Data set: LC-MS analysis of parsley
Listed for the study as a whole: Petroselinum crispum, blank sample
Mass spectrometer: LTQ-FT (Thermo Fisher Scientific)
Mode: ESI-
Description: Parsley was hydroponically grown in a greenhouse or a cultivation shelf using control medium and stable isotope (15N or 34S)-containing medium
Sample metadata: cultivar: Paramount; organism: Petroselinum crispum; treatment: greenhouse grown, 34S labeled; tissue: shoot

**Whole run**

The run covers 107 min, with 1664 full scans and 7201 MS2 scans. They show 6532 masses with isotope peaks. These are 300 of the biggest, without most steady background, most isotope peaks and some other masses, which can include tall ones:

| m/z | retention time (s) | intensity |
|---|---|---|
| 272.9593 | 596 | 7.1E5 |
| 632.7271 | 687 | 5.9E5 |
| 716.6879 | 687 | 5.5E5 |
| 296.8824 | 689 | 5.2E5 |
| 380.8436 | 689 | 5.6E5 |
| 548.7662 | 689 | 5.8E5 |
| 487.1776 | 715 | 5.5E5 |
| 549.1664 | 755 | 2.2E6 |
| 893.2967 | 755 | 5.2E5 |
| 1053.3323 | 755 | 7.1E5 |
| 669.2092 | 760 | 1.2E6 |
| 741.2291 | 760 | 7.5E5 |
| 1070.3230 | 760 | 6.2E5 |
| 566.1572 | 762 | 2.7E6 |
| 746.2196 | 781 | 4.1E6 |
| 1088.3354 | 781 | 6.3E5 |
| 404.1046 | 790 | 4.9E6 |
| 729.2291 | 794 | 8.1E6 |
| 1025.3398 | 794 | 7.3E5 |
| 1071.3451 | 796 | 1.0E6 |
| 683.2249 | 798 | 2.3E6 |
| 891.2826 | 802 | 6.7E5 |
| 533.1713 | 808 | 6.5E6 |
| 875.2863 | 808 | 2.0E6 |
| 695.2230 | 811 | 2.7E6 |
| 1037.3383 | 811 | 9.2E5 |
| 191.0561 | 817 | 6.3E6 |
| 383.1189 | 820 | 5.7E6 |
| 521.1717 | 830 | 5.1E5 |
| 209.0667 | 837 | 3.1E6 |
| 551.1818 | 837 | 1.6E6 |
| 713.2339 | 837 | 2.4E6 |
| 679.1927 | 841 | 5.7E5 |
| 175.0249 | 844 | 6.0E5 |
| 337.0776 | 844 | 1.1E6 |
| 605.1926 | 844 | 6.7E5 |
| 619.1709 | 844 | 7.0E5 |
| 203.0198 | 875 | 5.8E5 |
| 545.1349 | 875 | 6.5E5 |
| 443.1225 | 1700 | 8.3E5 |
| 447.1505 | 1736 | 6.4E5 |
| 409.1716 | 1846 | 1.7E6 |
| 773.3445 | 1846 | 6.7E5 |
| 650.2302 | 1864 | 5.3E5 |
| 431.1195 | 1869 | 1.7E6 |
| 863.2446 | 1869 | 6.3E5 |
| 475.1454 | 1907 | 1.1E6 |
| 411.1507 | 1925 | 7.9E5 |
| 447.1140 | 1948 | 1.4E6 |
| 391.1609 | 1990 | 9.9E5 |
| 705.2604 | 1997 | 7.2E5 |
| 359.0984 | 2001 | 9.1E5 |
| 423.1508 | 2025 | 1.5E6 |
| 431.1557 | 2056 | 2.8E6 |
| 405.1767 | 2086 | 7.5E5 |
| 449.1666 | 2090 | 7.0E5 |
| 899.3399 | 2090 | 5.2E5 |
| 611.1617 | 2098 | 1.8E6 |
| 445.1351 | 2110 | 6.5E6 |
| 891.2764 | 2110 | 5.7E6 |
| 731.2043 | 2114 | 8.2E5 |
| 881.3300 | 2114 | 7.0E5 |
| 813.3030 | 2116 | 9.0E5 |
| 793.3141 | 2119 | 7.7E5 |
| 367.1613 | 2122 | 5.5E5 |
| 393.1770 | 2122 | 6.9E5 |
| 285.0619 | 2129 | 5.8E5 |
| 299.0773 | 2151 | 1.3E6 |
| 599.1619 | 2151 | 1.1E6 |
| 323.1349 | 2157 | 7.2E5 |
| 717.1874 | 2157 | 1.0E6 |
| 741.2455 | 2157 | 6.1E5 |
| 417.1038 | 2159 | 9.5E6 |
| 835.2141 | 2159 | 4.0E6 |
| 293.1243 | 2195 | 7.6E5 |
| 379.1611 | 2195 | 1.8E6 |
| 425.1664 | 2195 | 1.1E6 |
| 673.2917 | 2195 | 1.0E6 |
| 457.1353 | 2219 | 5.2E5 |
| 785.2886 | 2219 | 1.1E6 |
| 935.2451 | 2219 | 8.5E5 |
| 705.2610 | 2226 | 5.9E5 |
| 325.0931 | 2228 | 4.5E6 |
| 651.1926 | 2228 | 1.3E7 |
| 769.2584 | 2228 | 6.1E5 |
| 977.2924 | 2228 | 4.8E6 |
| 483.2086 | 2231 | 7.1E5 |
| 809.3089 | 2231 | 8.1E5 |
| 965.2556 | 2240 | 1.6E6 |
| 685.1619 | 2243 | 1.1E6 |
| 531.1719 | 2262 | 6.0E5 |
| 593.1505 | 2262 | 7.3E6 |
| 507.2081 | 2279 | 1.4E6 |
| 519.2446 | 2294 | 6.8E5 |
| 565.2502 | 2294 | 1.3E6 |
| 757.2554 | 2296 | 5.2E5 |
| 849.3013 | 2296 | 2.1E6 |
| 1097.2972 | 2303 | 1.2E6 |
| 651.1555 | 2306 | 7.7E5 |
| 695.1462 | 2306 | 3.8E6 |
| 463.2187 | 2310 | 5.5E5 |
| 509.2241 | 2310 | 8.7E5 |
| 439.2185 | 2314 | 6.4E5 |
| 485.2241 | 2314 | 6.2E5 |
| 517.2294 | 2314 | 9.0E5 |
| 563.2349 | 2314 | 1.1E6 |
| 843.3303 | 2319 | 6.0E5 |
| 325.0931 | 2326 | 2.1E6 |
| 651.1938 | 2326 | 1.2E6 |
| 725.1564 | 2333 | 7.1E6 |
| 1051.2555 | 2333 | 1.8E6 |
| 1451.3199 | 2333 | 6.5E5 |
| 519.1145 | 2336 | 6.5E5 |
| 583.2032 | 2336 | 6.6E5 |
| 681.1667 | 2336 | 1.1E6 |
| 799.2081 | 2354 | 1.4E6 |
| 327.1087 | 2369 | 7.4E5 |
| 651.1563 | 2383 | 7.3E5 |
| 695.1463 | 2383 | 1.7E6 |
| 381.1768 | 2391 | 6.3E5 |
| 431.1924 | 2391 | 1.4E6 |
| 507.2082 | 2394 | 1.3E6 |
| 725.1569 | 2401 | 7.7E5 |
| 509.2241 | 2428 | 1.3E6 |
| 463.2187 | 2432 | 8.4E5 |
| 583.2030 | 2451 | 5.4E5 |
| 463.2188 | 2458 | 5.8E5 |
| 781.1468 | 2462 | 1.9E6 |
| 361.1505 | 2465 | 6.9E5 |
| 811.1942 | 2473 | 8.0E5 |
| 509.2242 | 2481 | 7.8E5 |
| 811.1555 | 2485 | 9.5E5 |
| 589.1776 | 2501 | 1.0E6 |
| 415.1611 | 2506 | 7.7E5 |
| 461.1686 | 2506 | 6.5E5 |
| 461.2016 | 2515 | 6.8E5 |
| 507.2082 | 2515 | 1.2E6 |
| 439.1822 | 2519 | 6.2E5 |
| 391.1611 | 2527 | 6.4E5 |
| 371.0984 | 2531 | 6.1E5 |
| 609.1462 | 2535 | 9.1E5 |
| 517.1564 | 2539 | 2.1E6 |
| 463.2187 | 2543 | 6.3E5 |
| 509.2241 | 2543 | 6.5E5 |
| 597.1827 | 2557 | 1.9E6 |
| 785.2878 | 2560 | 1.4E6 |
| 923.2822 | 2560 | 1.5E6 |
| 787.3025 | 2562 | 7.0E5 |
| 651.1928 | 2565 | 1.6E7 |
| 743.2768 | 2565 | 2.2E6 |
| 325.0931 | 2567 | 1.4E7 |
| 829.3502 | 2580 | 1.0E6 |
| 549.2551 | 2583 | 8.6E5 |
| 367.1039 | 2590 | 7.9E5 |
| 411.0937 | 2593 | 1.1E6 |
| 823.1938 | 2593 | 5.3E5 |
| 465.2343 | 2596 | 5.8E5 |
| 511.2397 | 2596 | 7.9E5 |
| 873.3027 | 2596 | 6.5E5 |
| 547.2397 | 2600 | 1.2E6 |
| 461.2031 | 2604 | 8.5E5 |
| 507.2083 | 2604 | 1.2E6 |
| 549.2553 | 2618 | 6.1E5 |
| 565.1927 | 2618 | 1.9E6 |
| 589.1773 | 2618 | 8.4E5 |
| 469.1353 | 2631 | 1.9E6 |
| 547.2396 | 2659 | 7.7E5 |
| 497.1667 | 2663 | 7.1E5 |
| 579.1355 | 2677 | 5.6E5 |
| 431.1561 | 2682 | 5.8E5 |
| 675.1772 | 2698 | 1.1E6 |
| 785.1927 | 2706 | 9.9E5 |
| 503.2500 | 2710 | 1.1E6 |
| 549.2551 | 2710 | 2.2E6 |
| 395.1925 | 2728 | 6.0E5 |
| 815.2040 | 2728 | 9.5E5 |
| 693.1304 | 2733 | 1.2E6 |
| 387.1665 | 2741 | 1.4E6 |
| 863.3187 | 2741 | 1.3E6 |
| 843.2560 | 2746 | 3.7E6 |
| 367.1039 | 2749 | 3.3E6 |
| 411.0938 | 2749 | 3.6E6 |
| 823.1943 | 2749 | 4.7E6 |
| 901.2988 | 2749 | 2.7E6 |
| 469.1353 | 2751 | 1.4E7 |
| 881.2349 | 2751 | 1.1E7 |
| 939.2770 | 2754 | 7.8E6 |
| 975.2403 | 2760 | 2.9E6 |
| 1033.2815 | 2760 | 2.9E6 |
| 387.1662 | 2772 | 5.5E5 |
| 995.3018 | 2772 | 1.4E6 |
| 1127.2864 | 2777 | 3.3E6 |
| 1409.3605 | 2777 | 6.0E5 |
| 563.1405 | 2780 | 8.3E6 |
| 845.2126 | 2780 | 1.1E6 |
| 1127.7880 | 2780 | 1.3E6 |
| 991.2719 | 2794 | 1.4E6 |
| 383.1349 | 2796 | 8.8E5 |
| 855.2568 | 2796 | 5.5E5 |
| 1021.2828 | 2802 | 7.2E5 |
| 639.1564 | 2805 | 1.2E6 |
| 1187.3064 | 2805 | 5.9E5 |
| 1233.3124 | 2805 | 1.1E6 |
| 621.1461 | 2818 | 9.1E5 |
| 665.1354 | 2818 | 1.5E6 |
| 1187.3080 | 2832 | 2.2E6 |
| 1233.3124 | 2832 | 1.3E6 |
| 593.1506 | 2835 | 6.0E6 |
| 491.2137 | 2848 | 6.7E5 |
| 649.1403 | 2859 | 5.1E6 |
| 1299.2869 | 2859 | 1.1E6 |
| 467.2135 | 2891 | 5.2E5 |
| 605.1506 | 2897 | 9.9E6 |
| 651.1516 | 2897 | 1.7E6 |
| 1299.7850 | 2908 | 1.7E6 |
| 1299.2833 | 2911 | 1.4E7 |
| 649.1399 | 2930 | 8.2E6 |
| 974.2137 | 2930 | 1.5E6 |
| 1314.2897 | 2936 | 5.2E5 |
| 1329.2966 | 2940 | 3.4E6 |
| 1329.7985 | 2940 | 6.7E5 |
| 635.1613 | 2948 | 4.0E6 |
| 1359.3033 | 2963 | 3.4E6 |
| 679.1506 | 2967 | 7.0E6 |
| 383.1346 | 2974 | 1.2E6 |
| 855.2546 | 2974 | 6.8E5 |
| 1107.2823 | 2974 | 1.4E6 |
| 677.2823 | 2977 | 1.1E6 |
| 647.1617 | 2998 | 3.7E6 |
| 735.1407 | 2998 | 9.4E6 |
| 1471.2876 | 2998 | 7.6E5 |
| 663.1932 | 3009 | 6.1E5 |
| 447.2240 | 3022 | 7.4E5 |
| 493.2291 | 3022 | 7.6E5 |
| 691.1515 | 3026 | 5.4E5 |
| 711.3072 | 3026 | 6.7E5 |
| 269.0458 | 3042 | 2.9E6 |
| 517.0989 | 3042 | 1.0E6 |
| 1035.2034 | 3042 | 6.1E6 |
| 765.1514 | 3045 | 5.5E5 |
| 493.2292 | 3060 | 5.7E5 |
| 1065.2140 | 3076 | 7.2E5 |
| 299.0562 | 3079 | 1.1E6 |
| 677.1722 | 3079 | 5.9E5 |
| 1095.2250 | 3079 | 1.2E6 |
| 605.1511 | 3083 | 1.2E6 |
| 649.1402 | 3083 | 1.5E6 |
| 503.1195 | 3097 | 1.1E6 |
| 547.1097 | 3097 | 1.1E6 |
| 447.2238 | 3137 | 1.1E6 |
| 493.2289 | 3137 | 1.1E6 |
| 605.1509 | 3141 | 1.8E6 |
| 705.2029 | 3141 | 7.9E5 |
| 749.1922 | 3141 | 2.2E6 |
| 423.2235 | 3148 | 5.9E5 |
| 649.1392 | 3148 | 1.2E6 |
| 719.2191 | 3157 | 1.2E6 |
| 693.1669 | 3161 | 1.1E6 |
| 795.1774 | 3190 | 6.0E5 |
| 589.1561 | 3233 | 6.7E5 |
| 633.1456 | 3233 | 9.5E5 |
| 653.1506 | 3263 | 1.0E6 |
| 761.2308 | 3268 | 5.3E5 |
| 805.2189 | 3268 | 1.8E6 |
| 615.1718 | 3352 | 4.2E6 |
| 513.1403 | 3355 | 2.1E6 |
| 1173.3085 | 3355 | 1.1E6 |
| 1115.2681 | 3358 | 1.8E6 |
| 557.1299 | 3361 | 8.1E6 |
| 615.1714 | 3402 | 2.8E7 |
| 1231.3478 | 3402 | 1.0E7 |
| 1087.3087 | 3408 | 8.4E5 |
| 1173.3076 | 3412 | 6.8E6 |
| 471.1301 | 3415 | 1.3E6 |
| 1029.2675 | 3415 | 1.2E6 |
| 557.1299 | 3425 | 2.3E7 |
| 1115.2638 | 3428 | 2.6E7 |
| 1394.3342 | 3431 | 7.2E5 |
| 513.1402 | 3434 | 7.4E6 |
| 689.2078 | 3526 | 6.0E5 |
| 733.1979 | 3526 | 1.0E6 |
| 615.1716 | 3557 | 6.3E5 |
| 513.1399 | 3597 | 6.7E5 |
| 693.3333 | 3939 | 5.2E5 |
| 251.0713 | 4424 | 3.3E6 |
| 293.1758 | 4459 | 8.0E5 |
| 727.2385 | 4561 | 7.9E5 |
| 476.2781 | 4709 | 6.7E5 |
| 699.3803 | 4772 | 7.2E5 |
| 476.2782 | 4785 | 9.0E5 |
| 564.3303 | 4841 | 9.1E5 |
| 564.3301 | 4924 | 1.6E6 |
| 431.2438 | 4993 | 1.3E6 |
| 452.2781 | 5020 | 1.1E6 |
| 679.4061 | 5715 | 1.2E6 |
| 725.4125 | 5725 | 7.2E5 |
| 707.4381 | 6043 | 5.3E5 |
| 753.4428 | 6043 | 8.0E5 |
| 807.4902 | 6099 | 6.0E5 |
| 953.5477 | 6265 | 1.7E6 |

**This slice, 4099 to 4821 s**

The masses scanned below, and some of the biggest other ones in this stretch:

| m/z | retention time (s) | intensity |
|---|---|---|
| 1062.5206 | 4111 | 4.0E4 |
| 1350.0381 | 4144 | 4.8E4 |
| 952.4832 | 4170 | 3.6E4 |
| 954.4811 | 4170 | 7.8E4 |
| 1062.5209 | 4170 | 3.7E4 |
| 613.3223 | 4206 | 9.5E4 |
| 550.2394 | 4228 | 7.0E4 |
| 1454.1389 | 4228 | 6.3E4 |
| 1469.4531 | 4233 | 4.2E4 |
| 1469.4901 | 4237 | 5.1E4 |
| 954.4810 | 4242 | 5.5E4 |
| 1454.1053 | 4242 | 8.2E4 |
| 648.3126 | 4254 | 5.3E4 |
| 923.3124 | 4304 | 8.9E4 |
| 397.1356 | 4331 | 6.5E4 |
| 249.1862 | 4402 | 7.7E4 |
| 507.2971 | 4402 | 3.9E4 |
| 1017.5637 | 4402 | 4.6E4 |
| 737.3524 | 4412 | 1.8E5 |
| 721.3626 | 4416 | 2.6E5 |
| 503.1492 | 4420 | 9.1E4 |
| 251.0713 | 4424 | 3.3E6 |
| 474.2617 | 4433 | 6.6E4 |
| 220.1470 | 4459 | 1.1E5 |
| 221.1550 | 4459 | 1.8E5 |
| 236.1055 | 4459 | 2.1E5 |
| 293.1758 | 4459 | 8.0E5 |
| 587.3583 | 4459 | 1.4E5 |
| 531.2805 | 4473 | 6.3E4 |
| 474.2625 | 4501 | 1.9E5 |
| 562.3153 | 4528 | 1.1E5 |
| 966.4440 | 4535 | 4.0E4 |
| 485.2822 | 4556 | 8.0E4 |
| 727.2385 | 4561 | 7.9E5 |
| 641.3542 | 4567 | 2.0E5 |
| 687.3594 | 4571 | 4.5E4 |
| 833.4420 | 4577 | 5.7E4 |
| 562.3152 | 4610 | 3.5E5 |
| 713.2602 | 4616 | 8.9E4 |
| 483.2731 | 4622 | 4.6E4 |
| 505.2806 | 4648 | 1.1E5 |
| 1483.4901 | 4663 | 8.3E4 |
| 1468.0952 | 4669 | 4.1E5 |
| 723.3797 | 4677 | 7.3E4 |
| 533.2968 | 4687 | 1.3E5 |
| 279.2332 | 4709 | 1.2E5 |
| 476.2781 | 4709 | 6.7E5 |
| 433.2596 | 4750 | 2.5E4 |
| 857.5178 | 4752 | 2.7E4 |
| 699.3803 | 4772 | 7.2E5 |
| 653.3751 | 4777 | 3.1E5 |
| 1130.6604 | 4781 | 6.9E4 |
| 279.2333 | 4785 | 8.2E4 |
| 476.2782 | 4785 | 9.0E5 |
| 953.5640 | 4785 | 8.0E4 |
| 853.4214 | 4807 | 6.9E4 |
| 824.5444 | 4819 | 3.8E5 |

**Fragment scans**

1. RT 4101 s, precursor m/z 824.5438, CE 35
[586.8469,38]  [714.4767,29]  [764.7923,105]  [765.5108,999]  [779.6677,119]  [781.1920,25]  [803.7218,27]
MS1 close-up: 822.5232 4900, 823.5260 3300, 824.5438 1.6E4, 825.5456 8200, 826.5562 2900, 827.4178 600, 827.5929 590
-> Tentative composition C45H79NO10P-.
Annotated peaks:
  765.5108: C43H74O9P- loss of C2H5NO

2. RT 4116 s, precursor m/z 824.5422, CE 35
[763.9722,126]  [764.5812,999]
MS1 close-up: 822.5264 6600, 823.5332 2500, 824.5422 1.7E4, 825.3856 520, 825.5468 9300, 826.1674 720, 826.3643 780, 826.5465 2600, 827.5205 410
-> Tentative composition C45H79NO10P-. A better scan would help confirm this. Much of the strong signal is not assigned to this ion.

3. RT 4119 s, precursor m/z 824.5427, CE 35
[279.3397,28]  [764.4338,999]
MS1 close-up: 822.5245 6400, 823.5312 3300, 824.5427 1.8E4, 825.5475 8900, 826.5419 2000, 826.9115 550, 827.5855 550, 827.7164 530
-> Tentative composition C45H79NO10P-. A better scan would help confirm this. Much of the strong signal is not assigned to this ion.

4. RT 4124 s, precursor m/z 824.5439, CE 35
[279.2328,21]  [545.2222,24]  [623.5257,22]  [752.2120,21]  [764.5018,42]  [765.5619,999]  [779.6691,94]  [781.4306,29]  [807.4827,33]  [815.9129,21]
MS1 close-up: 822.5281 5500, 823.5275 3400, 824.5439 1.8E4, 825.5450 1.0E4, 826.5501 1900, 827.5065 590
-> Tentative composition C45H79NO10P-. A better scan would help confirm this. Much of the strong signal is not assigned to this ion.

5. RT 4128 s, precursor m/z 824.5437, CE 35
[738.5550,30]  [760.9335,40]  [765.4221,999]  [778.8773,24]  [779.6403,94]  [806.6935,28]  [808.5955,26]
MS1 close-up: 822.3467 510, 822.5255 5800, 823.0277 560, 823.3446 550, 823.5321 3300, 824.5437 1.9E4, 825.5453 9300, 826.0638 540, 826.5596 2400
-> Tentative composition C45H79NO10P-. Much of the strong signal is not assigned to this ion.

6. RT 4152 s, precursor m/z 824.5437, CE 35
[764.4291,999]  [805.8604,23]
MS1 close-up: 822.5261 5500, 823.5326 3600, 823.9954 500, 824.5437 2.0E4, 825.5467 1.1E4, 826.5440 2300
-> Tentative composition C45H79NO10P-. Much of the strong signal is not assigned to this ion.

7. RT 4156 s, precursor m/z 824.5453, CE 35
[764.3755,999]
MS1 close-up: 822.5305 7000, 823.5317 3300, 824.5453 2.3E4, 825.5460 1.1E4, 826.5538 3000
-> Tentative composition C45H79NO10P-. Much of the strong signal is not assigned to this ion.

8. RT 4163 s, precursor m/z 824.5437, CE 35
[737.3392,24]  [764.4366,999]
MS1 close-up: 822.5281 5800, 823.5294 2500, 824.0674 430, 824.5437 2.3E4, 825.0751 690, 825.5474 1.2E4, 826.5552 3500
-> Tentative composition C45H79NO10P-. Much of the strong signal is not assigned to this ion.

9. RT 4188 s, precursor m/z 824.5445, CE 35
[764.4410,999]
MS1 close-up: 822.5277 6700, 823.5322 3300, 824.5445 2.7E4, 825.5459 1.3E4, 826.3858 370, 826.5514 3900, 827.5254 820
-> Tentative composition C45H79NO10P-. Much of the strong signal is not assigned to this ion.

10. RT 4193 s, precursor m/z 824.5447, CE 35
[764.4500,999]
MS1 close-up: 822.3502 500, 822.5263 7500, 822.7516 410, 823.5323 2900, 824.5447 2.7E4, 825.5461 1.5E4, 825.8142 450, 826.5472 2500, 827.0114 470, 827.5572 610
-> Tentative composition C45H79NO10P-. A better scan would help confirm this. Much of the strong signal is not assigned to this ion.

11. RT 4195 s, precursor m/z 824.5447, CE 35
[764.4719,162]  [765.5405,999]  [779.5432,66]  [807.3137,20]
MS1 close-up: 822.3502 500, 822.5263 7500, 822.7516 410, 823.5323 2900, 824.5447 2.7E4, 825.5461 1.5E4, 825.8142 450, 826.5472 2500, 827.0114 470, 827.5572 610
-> Tentative composition C45H79NO10P-.

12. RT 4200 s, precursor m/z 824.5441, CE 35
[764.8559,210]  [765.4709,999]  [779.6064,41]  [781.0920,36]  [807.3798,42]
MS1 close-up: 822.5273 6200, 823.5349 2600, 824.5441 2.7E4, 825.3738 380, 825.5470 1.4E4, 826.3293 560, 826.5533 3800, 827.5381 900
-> A weak lead: PC 36:5, C44H78NO8P, [M+HCOO]-. A better scan would help confirm this.
Annotated peaks:
  765.4709: C42H70O10P- loss of C3H9N

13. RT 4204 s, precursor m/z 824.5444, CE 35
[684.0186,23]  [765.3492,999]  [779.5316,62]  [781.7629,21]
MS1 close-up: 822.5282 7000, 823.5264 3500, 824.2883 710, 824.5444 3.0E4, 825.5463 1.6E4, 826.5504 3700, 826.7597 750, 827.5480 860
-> Tentative composition C45H79NO10P-. Much of the strong signal is not assigned to this ion.

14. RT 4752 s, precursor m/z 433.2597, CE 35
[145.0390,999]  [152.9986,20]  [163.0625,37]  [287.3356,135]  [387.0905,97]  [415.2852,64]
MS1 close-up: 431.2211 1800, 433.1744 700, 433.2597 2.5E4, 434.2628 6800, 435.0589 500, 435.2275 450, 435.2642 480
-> Tentative composition C25H37O6-. A better scan would help confirm this. Much of the strong signal is not assigned to this ion.

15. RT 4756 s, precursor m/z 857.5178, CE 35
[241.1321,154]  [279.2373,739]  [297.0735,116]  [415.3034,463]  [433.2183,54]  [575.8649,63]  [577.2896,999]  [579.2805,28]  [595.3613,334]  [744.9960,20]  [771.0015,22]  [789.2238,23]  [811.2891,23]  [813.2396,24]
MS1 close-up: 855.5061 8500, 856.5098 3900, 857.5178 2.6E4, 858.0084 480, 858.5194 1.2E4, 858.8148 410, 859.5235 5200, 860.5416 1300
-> Tentative composition C45H78O13P-.

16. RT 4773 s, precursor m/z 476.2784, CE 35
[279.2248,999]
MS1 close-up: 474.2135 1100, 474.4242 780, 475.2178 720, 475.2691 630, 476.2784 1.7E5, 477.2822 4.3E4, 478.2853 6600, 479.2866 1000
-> A weak lead: LPE 18:2, C23H44NO7P, [M-H]-.

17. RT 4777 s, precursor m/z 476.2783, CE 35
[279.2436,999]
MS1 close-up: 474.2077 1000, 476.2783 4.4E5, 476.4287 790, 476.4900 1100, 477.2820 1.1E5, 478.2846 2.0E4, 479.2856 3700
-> Tentative composition C23H43NO7P-. A better scan would help confirm this.

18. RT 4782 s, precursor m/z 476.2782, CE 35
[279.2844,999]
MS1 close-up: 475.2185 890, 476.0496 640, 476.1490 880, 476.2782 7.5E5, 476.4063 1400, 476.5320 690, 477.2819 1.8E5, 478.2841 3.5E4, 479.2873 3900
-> Tentative composition C23H43NO7P-. A better scan would help confirm this.

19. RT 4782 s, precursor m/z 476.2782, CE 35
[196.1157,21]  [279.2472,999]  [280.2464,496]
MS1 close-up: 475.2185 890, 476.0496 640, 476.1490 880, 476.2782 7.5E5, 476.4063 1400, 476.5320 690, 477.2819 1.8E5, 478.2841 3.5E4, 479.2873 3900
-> Probably LPE 18:2, C23H44NO7P, as [M-H]-.

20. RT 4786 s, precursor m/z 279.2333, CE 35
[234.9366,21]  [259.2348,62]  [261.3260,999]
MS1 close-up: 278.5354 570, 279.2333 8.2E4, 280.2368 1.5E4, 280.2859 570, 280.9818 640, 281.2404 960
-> Tentative composition C18H31O2-. A better scan would help confirm this. Much of the strong signal is not assigned to this ion.

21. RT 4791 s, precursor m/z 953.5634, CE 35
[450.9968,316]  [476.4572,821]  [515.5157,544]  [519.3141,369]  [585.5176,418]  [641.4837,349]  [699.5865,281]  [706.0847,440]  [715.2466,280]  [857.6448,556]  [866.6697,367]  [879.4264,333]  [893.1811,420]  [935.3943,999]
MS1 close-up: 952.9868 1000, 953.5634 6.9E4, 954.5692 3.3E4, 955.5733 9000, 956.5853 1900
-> Tentative composition C46H87N2O14P2-. This ion alone may not settle the call. Much of the strong signal is not assigned to this ion.

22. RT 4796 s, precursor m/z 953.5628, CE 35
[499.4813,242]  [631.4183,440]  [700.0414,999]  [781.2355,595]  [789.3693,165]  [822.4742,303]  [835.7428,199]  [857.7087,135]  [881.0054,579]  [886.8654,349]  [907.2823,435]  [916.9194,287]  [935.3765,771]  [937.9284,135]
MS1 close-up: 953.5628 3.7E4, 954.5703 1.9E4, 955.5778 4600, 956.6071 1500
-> Tentative composition C46H87N2O14P2-. This ion alone may not settle the call. Much of the strong signal is not assigned to this ion.

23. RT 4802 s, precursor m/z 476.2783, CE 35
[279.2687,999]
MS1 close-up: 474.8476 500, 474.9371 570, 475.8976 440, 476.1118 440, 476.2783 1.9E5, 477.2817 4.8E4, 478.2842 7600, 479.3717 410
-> Probably LPE 18:2, C23H44NO7P, as [M-H]-. A better scan would help confirm this.
Annotated peaks:
  279.2687: C19H35O-

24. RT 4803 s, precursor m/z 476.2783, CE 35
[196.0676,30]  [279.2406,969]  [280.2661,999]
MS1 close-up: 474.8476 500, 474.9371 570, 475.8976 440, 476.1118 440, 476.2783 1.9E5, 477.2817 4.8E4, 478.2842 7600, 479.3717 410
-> Tentative composition C23H43NO7P-. A better scan would help confirm this.

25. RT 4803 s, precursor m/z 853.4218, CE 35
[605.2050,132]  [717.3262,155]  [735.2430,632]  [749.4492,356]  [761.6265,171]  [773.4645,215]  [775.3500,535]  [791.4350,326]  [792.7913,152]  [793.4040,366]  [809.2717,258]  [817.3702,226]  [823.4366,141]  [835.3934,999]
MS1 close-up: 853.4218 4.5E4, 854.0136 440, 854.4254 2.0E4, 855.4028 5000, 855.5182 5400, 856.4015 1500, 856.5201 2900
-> Precursor loses C2H4O2 to 793.4040, SO3 to 773.4645.

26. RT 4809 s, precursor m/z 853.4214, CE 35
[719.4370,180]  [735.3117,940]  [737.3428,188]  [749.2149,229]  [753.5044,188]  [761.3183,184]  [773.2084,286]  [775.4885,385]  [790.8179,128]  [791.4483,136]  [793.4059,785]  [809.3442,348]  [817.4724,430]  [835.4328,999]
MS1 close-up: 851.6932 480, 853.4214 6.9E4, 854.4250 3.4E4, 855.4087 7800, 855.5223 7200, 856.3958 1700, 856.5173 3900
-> Tentative composition C43H65O17-. Much of the strong signal is not assigned to this ion.

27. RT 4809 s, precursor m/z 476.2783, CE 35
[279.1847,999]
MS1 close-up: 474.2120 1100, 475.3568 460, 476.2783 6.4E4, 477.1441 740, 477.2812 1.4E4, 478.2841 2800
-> Probably LPE 18:2, C23H44NO7P, as [M-H]-. A better scan would help confirm this.
Annotated peaks:
  279.1847: C16H25NO3-•

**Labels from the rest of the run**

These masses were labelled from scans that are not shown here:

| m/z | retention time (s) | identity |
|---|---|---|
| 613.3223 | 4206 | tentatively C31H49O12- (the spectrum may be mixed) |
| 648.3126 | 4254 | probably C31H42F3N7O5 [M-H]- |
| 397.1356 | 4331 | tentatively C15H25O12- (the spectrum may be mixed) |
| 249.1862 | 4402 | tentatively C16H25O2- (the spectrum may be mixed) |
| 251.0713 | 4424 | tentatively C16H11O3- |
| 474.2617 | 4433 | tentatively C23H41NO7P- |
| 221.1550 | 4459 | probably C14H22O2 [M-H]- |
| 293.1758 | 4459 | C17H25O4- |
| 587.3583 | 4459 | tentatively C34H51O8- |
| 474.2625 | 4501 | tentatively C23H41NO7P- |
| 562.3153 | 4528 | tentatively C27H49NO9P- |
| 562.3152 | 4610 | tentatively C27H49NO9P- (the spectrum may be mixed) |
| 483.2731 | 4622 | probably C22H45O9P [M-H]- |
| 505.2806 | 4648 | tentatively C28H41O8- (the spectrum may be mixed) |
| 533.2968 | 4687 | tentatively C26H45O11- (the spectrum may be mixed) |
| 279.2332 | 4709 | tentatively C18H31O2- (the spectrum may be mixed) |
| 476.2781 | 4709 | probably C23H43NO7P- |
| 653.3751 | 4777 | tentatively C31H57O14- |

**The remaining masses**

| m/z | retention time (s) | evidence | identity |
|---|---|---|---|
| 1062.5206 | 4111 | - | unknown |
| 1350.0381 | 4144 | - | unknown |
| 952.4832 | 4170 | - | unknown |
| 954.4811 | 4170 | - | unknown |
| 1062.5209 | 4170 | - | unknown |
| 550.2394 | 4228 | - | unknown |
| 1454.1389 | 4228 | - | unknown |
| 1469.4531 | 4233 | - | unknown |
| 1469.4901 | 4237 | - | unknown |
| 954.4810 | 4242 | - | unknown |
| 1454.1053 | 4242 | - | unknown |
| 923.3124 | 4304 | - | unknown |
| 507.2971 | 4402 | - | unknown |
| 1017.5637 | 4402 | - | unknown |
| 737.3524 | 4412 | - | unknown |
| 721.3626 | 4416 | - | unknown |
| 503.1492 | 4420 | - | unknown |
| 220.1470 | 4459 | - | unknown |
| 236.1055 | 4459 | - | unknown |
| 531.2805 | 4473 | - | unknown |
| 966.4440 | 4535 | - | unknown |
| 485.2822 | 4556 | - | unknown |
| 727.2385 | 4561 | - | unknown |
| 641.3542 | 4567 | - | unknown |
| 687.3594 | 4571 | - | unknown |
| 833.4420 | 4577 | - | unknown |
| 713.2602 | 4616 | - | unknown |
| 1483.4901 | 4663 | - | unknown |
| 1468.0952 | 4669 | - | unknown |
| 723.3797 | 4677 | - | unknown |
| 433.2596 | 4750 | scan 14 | tentatively C25H37O6- (the spectrum may be mixed) |
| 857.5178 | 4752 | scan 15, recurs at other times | tentatively C45H78O13P- (perhaps background, or a peak's tail) |
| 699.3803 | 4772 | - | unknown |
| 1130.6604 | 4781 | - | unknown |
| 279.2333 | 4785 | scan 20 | tentatively C18H31O2- (the spectrum may be mixed) |
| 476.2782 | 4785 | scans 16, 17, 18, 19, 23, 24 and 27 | likely LPE 18:2, C23H44NO7P [M-H]- |
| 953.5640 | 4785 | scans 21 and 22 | tentatively C46H87N2O14P2- (the spectrum may be mixed) |
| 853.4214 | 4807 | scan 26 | tentatively C43H65O17- (the spectrum may be mixed) |
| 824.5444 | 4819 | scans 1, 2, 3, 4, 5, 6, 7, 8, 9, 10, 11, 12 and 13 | tentatively PC 36:5, C44H78NO8P [M+HCOO]- |